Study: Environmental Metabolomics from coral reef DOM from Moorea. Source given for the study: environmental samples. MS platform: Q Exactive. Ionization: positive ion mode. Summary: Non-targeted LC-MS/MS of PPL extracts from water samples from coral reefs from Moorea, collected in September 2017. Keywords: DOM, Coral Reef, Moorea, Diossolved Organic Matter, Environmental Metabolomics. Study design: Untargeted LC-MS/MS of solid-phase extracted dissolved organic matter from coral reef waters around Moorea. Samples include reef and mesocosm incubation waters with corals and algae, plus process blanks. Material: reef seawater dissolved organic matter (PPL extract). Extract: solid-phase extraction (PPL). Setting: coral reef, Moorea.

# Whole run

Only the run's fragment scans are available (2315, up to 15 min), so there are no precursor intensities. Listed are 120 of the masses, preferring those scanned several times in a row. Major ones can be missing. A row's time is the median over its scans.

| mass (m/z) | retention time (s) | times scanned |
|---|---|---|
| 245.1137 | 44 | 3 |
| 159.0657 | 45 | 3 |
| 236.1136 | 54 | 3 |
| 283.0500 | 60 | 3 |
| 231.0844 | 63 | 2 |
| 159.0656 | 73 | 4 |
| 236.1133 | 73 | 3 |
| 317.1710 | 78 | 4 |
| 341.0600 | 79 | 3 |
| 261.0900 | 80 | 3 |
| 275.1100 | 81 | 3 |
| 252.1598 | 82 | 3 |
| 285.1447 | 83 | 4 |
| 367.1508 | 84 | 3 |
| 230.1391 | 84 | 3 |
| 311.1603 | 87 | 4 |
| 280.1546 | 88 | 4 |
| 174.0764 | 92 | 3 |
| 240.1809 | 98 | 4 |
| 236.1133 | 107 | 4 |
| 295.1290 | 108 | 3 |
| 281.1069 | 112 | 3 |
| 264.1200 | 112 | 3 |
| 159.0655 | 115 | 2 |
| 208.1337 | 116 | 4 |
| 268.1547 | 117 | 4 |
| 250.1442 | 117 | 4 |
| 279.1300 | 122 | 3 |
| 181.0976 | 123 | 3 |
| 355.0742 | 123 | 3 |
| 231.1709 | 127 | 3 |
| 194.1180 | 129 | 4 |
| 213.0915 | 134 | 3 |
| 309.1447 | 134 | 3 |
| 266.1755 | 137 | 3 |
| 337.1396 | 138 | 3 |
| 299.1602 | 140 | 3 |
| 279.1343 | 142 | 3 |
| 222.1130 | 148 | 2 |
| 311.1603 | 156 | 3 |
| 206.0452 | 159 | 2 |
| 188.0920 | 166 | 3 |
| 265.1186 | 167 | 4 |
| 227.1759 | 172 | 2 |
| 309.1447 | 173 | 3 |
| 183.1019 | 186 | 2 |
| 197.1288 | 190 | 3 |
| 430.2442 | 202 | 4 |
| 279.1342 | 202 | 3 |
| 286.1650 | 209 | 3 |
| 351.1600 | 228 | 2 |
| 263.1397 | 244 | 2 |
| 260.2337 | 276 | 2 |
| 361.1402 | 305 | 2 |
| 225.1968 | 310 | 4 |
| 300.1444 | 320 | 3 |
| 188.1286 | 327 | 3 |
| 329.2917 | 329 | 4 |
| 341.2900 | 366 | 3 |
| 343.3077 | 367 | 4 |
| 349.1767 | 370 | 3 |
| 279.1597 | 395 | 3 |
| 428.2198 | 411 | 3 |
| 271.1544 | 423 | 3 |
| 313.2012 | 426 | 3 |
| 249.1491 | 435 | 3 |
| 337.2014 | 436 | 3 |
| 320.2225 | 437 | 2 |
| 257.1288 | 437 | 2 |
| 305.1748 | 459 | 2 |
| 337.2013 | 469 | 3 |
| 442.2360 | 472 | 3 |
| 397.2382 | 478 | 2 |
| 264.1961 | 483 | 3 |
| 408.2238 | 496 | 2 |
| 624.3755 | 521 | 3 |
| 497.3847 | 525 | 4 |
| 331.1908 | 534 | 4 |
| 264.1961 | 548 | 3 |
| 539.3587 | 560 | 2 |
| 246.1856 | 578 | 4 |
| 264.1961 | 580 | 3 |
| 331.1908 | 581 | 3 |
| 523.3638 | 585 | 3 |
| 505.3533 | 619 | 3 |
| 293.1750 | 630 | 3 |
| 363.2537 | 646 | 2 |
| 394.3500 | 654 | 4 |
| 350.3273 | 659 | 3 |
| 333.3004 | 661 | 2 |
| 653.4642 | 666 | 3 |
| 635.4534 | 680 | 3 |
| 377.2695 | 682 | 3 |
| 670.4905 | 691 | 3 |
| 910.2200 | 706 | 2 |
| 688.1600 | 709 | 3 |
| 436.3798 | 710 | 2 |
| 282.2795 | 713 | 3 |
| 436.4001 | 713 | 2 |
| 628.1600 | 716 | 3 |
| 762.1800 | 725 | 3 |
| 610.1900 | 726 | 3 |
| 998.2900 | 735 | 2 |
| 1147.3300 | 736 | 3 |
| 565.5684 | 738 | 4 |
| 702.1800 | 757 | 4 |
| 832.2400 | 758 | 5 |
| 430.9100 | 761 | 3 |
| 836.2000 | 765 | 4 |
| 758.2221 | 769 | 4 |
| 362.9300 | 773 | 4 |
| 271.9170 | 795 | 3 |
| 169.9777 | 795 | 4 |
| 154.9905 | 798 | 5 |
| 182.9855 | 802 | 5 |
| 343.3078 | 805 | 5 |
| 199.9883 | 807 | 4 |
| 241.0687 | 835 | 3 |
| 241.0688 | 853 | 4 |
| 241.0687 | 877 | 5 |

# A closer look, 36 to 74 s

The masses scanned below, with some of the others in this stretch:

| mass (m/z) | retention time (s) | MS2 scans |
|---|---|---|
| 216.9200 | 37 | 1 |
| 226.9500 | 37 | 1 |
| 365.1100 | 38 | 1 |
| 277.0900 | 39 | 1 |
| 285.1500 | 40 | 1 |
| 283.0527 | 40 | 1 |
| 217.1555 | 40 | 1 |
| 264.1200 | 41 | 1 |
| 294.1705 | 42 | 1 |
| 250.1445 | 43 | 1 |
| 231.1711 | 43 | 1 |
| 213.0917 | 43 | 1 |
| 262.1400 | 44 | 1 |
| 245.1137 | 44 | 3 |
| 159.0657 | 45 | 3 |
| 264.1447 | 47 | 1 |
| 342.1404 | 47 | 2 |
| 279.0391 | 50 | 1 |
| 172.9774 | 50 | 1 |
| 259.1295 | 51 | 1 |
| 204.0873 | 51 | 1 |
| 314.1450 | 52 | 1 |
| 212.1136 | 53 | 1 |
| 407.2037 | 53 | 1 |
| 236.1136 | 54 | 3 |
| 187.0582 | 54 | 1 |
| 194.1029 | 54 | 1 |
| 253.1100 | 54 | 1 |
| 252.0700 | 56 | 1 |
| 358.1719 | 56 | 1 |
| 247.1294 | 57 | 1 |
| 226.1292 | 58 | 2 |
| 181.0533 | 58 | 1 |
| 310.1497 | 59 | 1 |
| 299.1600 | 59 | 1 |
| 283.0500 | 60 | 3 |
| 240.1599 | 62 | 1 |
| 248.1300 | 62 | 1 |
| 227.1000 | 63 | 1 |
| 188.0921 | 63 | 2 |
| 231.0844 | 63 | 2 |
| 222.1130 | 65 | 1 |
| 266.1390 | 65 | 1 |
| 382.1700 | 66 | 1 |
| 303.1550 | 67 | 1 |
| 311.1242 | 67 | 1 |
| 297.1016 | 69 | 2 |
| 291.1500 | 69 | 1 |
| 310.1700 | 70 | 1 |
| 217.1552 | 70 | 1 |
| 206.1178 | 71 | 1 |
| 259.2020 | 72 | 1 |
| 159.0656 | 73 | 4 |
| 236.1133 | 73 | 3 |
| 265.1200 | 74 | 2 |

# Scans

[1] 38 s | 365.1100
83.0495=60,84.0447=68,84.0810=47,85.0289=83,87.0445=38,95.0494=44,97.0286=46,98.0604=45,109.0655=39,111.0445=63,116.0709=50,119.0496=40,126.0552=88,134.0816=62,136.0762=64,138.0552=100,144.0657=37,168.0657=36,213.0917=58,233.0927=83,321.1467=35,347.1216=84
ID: Small ions: 168.0657 C8H10NO3+, 144.0657 C6H10NO3+, 138.0552 C7H8NO2+, 136.0762 C8H10NO+, 134.0816 C5H12NO3+, 126.0552 C6H8NO2+, 116.0709 C5H10NO2+, 111.0445 C6H7O2+, 98.0604 C5H8NO+, 97.0286 C5H5O2+, 95.0494 C6H7O+, 87.0445 C4H7O2+, 85.0289 C4H5O2+, 84.0810 C5H10N+, 84.0447 C4H6NO+, 83.0495 C5H7O+. Possible markers: 136.0762 (tyrosine immonium), 84.0810 (lysine or pipecolate immonium), 84.0447 (glutamate or glutamine fragment). Formula: undetermined. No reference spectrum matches.

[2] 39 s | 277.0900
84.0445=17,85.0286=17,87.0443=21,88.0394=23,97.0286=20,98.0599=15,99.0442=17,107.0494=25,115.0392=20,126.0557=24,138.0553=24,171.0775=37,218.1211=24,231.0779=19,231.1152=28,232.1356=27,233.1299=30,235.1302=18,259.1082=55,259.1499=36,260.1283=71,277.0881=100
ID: Small ions: 138.0553 C7H8NO2+, 115.0392 C5H7O3+, 107.0494 C7H7O+, 99.0442 C5H7O2+, 98.0599 C5H8NO+, 97.0286 C5H5O2+, 88.0394 C3H6NO2+, 87.0443 C4H7O2+, 85.0286 C4H5O2+, 84.0445 C4H6NO+. Possible markers: 84.0445 (glutamate or glutamine fragment). Formula: undetermined. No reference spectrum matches.

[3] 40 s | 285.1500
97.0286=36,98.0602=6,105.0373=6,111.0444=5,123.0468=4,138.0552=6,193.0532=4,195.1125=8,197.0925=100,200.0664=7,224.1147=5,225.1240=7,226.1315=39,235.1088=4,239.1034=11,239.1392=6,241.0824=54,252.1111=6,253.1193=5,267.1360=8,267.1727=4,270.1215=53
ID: Small ions: 111.0444 C6H7O2+, 97.0286 C5H5O2+. Formula: undetermined. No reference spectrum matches.

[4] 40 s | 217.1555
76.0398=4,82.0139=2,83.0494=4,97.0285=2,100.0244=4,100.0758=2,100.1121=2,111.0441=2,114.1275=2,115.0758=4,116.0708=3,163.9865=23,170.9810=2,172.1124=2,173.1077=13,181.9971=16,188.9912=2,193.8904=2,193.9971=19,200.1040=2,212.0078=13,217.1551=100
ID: Small ions: 116.0708 C5H10NO2+, 115.0758 C6H11O2+, 114.1275 C7H16N+, 100.1121 C6H14N+, 100.0758 C5H10NO+, 83.0494 C5H7O+, 76.0398 C2H6NO2+. Formula: undetermined. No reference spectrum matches.

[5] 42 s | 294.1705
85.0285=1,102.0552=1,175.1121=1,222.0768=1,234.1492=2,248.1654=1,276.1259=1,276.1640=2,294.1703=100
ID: Ion formula C16H24NO4+; adduct and structure open. (p = 0.95).
Assigned peaks: 85.0285 C4H5O2+ | 102.0552 C4H8NO2+ | 175.1121 C12H15O+ | 222.0768 C11H12NO4+ (loss of C5H12) | 234.1492 C14H20NO2+ (loss of C2H4O2) | 248.1654 C15H22NO2+ (loss of CH2O2) | 294.1703 C16H24NO4+ precursor

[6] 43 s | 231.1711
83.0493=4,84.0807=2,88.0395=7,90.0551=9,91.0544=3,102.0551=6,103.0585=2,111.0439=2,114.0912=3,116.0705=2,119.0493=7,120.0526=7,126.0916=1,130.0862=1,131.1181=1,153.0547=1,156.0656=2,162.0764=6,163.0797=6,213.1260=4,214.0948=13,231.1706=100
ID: Small ions: 131.1181 C6H15N2O+, 130.0862 C6H12NO2+, 126.0916 C7H12NO+, 116.0705 C5H10NO2+, 114.0912 C6H12NO+, 102.0551 C4H8NO2+, 90.0551 C3H8NO2+, 88.0395 C3H6NO2+, 84.0807 C5H10N+, 83.0493 C5H7O+. Formula: undetermined. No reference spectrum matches.

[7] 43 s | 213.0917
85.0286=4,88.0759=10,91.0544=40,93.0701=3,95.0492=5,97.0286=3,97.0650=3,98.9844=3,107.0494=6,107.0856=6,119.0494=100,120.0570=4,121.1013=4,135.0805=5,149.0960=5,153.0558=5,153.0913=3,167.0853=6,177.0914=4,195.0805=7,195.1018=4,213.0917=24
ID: Ion formula C14H13O2+; adduct and structure open. (p = 1.00).
Assigned peaks: 91.0544 C7H7+ | 95.0492 C6H7O+ | 107.0494 C7H7O+ | 119.0494 C8H7O+ (loss of C6H6O) | 167.0853 C13H11+ (loss of CH2O2) | 195.0805 C14H11O+ (loss of H2O) | 213.0917 C14H13O2+ precursor

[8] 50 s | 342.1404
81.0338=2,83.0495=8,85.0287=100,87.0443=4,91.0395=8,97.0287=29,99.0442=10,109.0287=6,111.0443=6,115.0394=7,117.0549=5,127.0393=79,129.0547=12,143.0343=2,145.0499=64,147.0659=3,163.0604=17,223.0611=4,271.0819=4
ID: Ion C12H24NO10+, likely [M+NH4]+ of C12H20O10; structure open. (p = 0.98).
Chance of each structure for C12H20O10 [M+NH4]+: bis-fructose 2',1:2,1'-dianhydride, OCC1OC2(COC3(CO2)OC(CO)C(O)C3O)C(O)C1O (11%) | OCC1OC(O)C(O)C(O)C1OC1OC2COC(C2O)C1O (10%) | OCC1OC2OCC3(OCC(O)C(O)C3O)OC2C(O)C1O (10%) | OCC1OC2OC3C(OC(CO)C(O)C3O)OC2C(O)C1O (10%) | OCC1OC2OCC3(OC(CO)C(O)C3O)OC2C(O)C1O (9%) | other (50%)
Assigned peaks: 83.0495 C5H7O+ | 85.0287 C4H5O2+ | 87.0443 C4H7O2+ | 91.0395 C3H7O3+ | 97.0287 C5H5O2+ | 99.0442 C5H7O2+ | 109.0287 C6H5O2+ | 111.0443 C6H7O2+ | 115.0394 C5H7O3+ | 117.0549 C5H9O3+ | 127.0393 C6H7O3+ | 129.0547 C6H9O3+ | 145.0499 C6H9O4+ | 163.0604 C6H11O5+ | 271.0819 C12H15O7+

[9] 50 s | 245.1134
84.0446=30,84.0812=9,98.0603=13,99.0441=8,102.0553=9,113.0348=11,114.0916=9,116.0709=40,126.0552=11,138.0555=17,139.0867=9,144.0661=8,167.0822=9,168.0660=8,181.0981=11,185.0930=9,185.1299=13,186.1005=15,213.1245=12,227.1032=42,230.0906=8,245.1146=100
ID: Ion C10H17N2O5+, likely [M+H]+ of C10H16N2O5; structure open. (p = 0.76). Class: Carboxylic acids and derivatives.
Assigned peaks: 84.0446 C4H6NO+ | 84.0812 C5H10N+ | 98.0603 C5H8NO+ | 99.0441 C5H7O2+ | 102.0553 C4H8NO2+ | 113.0348 C4H5N2O2+ | 114.0916 C6H12NO+ | 116.0709 C5H10NO2+ | 126.0552 C6H8NO2+ | 138.0555 C7H8NO2+ | 139.0867 C7H11N2O+ | 144.0661 C6H10NO3+ | 167.0822 C8H11N2O2+ (loss of C2H6O3) | 168.0660 C8H10NO3+ (loss of C2H7NO2) | 181.0981 C9H13N2O2+ (loss of CH2O2 + H2O) | 185.0930 C8H13N2O3+ (loss of C2H4O2) | 227.1032 C10H15N2O4+ (loss of H2O) | 230.0906 C9H14N2O5+• | 245.1146 C10H17N2O5+ precursor

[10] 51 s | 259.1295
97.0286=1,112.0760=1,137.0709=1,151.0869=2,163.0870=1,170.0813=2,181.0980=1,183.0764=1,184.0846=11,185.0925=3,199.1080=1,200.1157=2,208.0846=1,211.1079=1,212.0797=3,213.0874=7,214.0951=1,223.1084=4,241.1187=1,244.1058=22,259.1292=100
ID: Ion formula C11H19N2O5+; adduct and structure open. (p = 1.00).
Assigned peaks: 151.0869 C8H11N2O+ | 163.0870 C9H11N2O+ | 170.0813 C8H12NO3+ (loss of C3H7NO2) | 184.0846 C8H12N2O3+• | 185.0925 C8H13N2O3+ (loss of C3H6O2) | 199.1080 C9H15N2O3+ (loss of C2H4O2) | 211.1079 C10H15N2O3+ (loss of CH4O2) | 212.0797 C9H12N2O4+• | 213.0874 C9H13N2O4+ (loss of C2H6O) | 223.1084 C11H15N2O3+ (loss of 2 H2O) | 241.1187 C11H17N2O4+ (loss of H2O) | 244.1058 C10H16N2O5+• | 259.1292 C11H19N2O5+ precursor

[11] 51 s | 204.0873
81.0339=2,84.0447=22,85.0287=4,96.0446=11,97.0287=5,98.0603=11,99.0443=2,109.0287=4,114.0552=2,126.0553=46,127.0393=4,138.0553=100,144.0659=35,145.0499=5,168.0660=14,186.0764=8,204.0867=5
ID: Ion formula C8H14NO5+; adduct and structure open. (p = 1.00). Class: Organooxygen compounds.
Assigned peaks: 84.0447 C4H6NO+ | 96.0446 C5H6NO+ | 97.0287 C5H5O2+ | 98.0603 C5H8NO+ | 126.0553 C6H8NO2+ (loss of C2H6O3) | 138.0553 C7H8NO2+ | 144.0659 C6H10NO3+ (loss of C2H4O2) | 145.0499 C6H9O4+ (loss of C2H5NO) | 168.0660 C8H10NO3+ (loss of 2 H2O) | 186.0764 C8H12NO4+ (loss of H2O) | 204.0867 C8H14NO5+ precursor

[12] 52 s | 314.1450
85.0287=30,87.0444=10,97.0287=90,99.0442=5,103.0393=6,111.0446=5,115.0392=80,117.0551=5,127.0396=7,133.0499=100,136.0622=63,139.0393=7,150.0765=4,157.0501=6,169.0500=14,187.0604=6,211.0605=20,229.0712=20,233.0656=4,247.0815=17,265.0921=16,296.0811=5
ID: Ion C11H24NO9+, likely [M+NH4]+ of C11H20O9; structure open. (p = 0.98). Class: Organooxygen compounds.
Assigned peaks: 85.0287 C4H5O2+ | 87.0444 C4H7O2+ | 97.0287 C5H5O2+ | 99.0442 C5H7O2+ | 103.0393 C4H7O3+ | 111.0446 C6H7O2+ | 115.0392 C5H7O3+ | 117.0551 C5H9O3+ | 127.0396 C6H7O3+ | 133.0499 C5H9O4+ | 139.0393 C7H7O3+ | 150.0765 C5H12NO4+ | 157.0501 C7H9O4+ | 169.0500 C8H9O4+ | 187.0604 C8H11O5+ | 211.0605 C10H11O5+ | 229.0712 C10H13O6+ | 247.0815 C10H15O7+ | 265.0921 C10H17O8+

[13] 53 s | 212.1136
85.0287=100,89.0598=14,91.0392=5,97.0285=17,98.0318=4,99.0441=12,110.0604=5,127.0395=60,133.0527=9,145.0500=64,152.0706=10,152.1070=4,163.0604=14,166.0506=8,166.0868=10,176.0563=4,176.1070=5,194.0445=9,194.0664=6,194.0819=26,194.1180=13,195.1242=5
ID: Ion C7H18NO6+, likely [M+NH4]+ of C7H14O6; structure open. (p = 0.94).
Assigned peaks: 85.0287 C4H5O2+ | 89.0598 C4H9O2+ | 91.0392 C3H7O3+ | 97.0285 C5H5O2+ | 99.0441 C5H7O2+ | 127.0395 C6H7O3+ | 145.0500 C6H9O4+ | 163.0604 C6H11O5+

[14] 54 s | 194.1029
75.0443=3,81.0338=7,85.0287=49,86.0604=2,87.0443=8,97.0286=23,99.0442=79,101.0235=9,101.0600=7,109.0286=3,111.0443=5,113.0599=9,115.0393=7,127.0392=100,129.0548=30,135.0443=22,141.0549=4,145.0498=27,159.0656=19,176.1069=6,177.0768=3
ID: Ion C7H16NO5+, likely [M+NH4]+ of C7H12O5; structure open. (p = 0.98).
Assigned peaks: 81.0338 C5H5O+ | 85.0287 C4H5O2+ | 87.0443 C4H7O2+ | 97.0286 C5H5O2+ | 99.0442 C5H7O2+ | 101.0235 C4H5O3+ | 101.0600 C5H9O2+ (loss of C2H7NO3) | 111.0443 C6H7O2+ | 113.0599 C6H9O2+ | 115.0393 C5H7O3+ | 127.0392 C6H7O3+ | 129.0548 C6H9O3+ | 141.0549 C7H9O3+ (loss of 2 H2O + NH3) | 145.0498 C6H9O4+ | 159.0656 C7H11O4+ (loss of H2O + NH3)

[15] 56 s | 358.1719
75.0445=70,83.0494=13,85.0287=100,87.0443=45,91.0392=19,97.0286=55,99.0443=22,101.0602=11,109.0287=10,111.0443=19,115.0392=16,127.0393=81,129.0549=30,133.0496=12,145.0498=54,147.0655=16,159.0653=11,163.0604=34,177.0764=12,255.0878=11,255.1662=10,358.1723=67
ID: Ion C13H28NO10+, likely [M+NH4]+ of C13H24O10; structure open. (p = 1.00). Class: Organooxygen compounds.
Assigned peaks: 75.0445 C3H7O2+ | 83.0494 C5H7O+ | 85.0287 C4H5O2+ | 87.0443 C4H7O2+ | 91.0392 C3H7O3+ | 97.0286 C5H5O2+ | 99.0443 C5H7O2+ | 101.0602 C5H9O2+ | 109.0287 C6H5O2+ | 111.0443 C6H7O2+ | 115.0392 C5H7O3+ | 127.0393 C6H7O3+ | 129.0549 C6H9O3+ | 133.0496 C5H9O4+ | 145.0498 C6H9O4+ | 147.0655 C6H11O4+ | 159.0653 C7H11O4+ | 163.0604 C6H11O5+ | 177.0764 C7H13O5+ | 358.1723 C13H28NO10+ precursor

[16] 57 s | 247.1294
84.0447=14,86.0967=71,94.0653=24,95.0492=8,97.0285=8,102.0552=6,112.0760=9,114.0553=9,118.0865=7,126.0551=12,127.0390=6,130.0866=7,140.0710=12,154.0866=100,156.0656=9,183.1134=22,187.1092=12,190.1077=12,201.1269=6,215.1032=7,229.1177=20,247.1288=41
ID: Ion C10H19N2O5+, likely [M+H]+ of C10H18N2O5; structure open. (p = 0.93). Class: Carboxylic acids and derivatives.
Assigned peaks: 84.0447 C4H6NO+ | 86.0967 C5H12N+ | 94.0653 C6H8N+ | 95.0492 C6H7O+ | 97.0285 C5H5O2+ | 102.0552 C4H8NO2+ | 112.0760 C6H10NO+ | 114.0553 C5H8NO2+ | 118.0865 C5H12NO2+ | 126.0551 C6H8NO2+ | 127.0390 C6H7O3+ | 130.0866 C6H12NO2+ | 140.0710 C7H10NO2+ | 154.0866 C8H12NO2+ (loss of C2H7NO3) | 156.0656 C7H10NO3+ (loss of C3H9NO2) | 183.1134 C9H15N2O2+ (loss of CH2O2 + H2O) | 190.1077 C8H16NO4+ (loss of C2H3NO) | 215.1032 C9H15N2O4+ (loss of CH4O) | 247.1288 C10H19N2O5+ precursor

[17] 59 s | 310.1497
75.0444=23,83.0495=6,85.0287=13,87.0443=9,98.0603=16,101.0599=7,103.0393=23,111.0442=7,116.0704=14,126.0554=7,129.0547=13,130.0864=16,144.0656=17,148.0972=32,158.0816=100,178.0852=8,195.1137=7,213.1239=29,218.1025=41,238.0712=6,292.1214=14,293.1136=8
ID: Ion formula C12H24NO8+; adduct and structure open. This ion alone may not settle the call. (p = 0.90).
Assigned peaks: 75.0444 C3H7O2+ | 83.0495 C5H7O+ | 85.0287 C4H5O2+ | 87.0443 C4H7O2+ | 98.0603 C5H8NO+ | 101.0599 C5H9O2+ | 103.0393 C4H7O3+ | 111.0442 C6H7O2+ | 116.0704 C5H10NO2+ | 126.0554 C6H8NO2+ | 129.0547 C6H9O3+ | 130.0864 C6H12NO2+ | 144.0656 C6H10NO3+ | 148.0972 C6H14NO3+ | 158.0816 C7H12NO3+ | 218.1025 C9H16NO5+ (loss of C3H8O3)

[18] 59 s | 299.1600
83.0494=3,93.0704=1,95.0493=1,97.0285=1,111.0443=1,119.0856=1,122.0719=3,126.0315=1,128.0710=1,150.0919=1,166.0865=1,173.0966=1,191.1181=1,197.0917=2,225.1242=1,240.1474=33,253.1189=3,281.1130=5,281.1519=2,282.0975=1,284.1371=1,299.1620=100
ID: Ion C14H23N2O5+, likely [M+H]+ of C14H22N2O5; structure open. A better scan would help confirm this. (p = 0.76).
Assigned peaks: 83.0494 C5H7O+ | 197.0917 C9H13N2O3+ | 240.1474 C12H20N2O3+• | 253.1189 C12H17N2O4+ (loss of C2H6O) | 299.1620 C14H23N2O5+ precursor

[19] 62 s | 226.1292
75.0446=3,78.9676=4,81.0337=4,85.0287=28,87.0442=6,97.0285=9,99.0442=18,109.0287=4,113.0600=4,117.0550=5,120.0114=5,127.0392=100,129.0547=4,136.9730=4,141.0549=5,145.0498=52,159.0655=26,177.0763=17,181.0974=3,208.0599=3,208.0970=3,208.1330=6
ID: Ion C8H20NO6+, likely [M+NH4]+ of C8H16O6; structure open. (p = 0.97). Class: Organooxygen compounds.
Assigned peaks: 81.0337 C5H5O+ | 85.0287 C4H5O2+ | 87.0442 C4H7O2+ | 97.0285 C5H5O2+ | 99.0442 C5H7O2+ | 109.0287 C6H5O2+ | 113.0600 C6H9O2+ | 117.0550 C5H9O3+ | 127.0392 C6H7O3+ | 141.0549 C7H9O3+ | 145.0498 C6H9O4+ | 159.0655 C7H11O4+ | 177.0763 C7H13O5+

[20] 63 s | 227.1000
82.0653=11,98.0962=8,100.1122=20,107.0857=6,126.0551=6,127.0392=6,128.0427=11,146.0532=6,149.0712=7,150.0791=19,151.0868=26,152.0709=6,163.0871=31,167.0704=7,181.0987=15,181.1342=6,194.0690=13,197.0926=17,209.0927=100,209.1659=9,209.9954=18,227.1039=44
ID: Small ions: 100.1122 C6H14N+, 98.0962 C6H12N+, 82.0653 C5H8N+. Formula: undetermined. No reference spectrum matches.

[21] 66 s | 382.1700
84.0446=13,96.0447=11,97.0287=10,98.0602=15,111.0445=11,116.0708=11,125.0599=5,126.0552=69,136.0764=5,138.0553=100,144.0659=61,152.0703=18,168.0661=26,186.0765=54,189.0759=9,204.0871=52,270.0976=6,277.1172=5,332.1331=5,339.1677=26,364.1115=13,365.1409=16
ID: Ion C15H28NO10+, likely [M+H]+ of C15H27NO10; structure open. (p = 0.96). Class: Organooxygen compounds.
Assigned peaks: 84.0446 C4H6NO+ | 96.0447 C5H6NO+ | 97.0287 C5H5O2+ | 98.0602 C5H8NO+ | 111.0445 C6H7O2+ | 116.0708 C5H10NO2+ | 125.0599 C7H9O2+ | 126.0552 C6H8NO2+ | 136.0764 C8H10NO+ | 138.0553 C7H8NO2+ | 144.0659 C6H10NO3+ | 152.0703 C8H10NO2+ | 168.0661 C8H10NO3+ | 186.0765 C8H12NO4+ | 189.0759 C8H13O5+ | 204.0871 C8H14NO5+ | 270.0976 C12H16NO6+

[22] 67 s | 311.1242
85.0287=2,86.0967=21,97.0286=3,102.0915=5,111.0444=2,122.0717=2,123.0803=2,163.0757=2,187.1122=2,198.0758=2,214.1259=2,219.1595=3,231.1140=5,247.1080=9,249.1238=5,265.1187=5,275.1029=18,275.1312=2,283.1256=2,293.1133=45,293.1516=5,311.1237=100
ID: Ion C14H19N2O6+, likely [M+H]+ of C14H18N2O6; structure open. (p = 0.80).
Assigned peaks: 86.0967 C5H12N+ | 97.0286 C5H5O2+ | 102.0915 C5H12NO+ | 111.0444 C6H7O2+ | 123.0803 C8H11O+ | 163.0757 C10H11O2+ | 187.1122 C13H15O+ | 198.0758 C9H12NO4+ | 231.1140 C13H15N2O2+ (loss of CH4O4) | 247.1080 C13H15N2O3+ (loss of CH2O2 + H2O) | 249.1238 C13H17N2O3+ (loss of CH2O3) | 265.1187 C13H17N2O4+ (loss of CH2O2) | 275.1029 C14H15N2O4+ (loss of 2 H2O) | 293.1133 C14H17N2O5+ (loss of H2O) | 311.1237 C14H19N2O6+ precursor

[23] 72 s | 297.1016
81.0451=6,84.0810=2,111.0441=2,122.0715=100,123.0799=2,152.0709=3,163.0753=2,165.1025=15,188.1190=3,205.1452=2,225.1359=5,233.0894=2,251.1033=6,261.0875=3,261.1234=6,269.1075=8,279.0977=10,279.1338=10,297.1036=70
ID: Ion formula C12H17N4O3S+; adduct and structure open. (p = 0.98). Class: Diazines.
Assigned peaks: 81.0451 C4H5N2+ | 122.0715 C6H8N3+ | 165.1025 C9H13N2O+ | 225.1359 C10H17N4O2+ (loss of C2OS) | 269.1075 C11H17N4O2S+ (loss of CO) | 297.1036 C12H17N4O3S+ precursor

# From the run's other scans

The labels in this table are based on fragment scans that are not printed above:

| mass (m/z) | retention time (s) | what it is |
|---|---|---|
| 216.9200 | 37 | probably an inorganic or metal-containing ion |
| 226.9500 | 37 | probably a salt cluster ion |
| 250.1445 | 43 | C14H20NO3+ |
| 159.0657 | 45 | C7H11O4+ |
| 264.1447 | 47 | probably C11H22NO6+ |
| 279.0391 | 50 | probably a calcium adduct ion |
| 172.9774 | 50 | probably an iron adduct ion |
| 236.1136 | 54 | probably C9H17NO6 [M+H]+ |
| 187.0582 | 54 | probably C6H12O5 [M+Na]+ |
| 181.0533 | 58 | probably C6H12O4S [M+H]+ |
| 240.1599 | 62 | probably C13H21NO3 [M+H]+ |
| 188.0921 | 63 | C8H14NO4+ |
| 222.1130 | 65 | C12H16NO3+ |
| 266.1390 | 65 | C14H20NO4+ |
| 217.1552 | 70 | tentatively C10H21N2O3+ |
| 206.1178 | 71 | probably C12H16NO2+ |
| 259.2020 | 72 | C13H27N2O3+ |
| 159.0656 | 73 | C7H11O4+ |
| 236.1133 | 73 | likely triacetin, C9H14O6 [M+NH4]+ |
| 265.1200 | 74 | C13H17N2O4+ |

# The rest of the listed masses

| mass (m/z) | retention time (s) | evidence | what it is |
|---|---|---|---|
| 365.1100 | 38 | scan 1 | unknown |
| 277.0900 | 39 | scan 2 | unknown |
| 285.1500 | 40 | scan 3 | unknown |
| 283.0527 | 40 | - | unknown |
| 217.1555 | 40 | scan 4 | unknown |
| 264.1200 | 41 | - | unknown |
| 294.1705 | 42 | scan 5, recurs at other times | C16H24NO4+ (perhaps background, or a peak's tail) |
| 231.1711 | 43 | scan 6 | unknown |
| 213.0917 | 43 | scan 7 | C14H13O2+ |
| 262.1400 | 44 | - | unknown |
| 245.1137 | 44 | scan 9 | probably C10H16N2O5 [M+H]+ |
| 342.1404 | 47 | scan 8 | probably C12H20O10 [M+NH4]+ |
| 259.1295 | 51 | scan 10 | C11H19N2O5+ |
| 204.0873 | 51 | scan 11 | C8H14NO5+ |
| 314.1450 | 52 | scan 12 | probably C11H20O9 [M+NH4]+ |
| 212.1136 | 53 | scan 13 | probably C7H14O6 [M+NH4]+ |
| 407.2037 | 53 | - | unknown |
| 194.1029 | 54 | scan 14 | probably C7H12O5 [M+NH4]+ |
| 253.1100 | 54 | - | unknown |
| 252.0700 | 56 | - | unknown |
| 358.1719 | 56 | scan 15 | probably C13H24O10 [M+NH4]+ |
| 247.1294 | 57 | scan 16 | probably C10H18N2O5 [M+H]+ |
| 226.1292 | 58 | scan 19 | probably C8H16O6 [M+NH4]+ |
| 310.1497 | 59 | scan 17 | probably C12H24NO8+ |
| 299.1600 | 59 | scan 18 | probably C14H22N2O5 [M+H]+ |
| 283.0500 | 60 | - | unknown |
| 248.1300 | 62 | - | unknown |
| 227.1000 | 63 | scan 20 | unknown |
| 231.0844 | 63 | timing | probably [M+Na]+ of the molecule that gives 226.1292 (C8H16O6) |
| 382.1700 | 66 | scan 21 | probably C15H27NO10 [M+H]+ |
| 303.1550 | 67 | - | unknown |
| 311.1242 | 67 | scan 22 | probably C14H18N2O6 [M+H]+ |
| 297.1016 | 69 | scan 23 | C12H17N4O3S+ |
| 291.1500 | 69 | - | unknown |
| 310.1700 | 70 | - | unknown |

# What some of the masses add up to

- At 58 s, 2 masses probably come from one molecule, C8H16O6: 226.1292 [M+NH4]+ and 231.0844 [M+Na]+.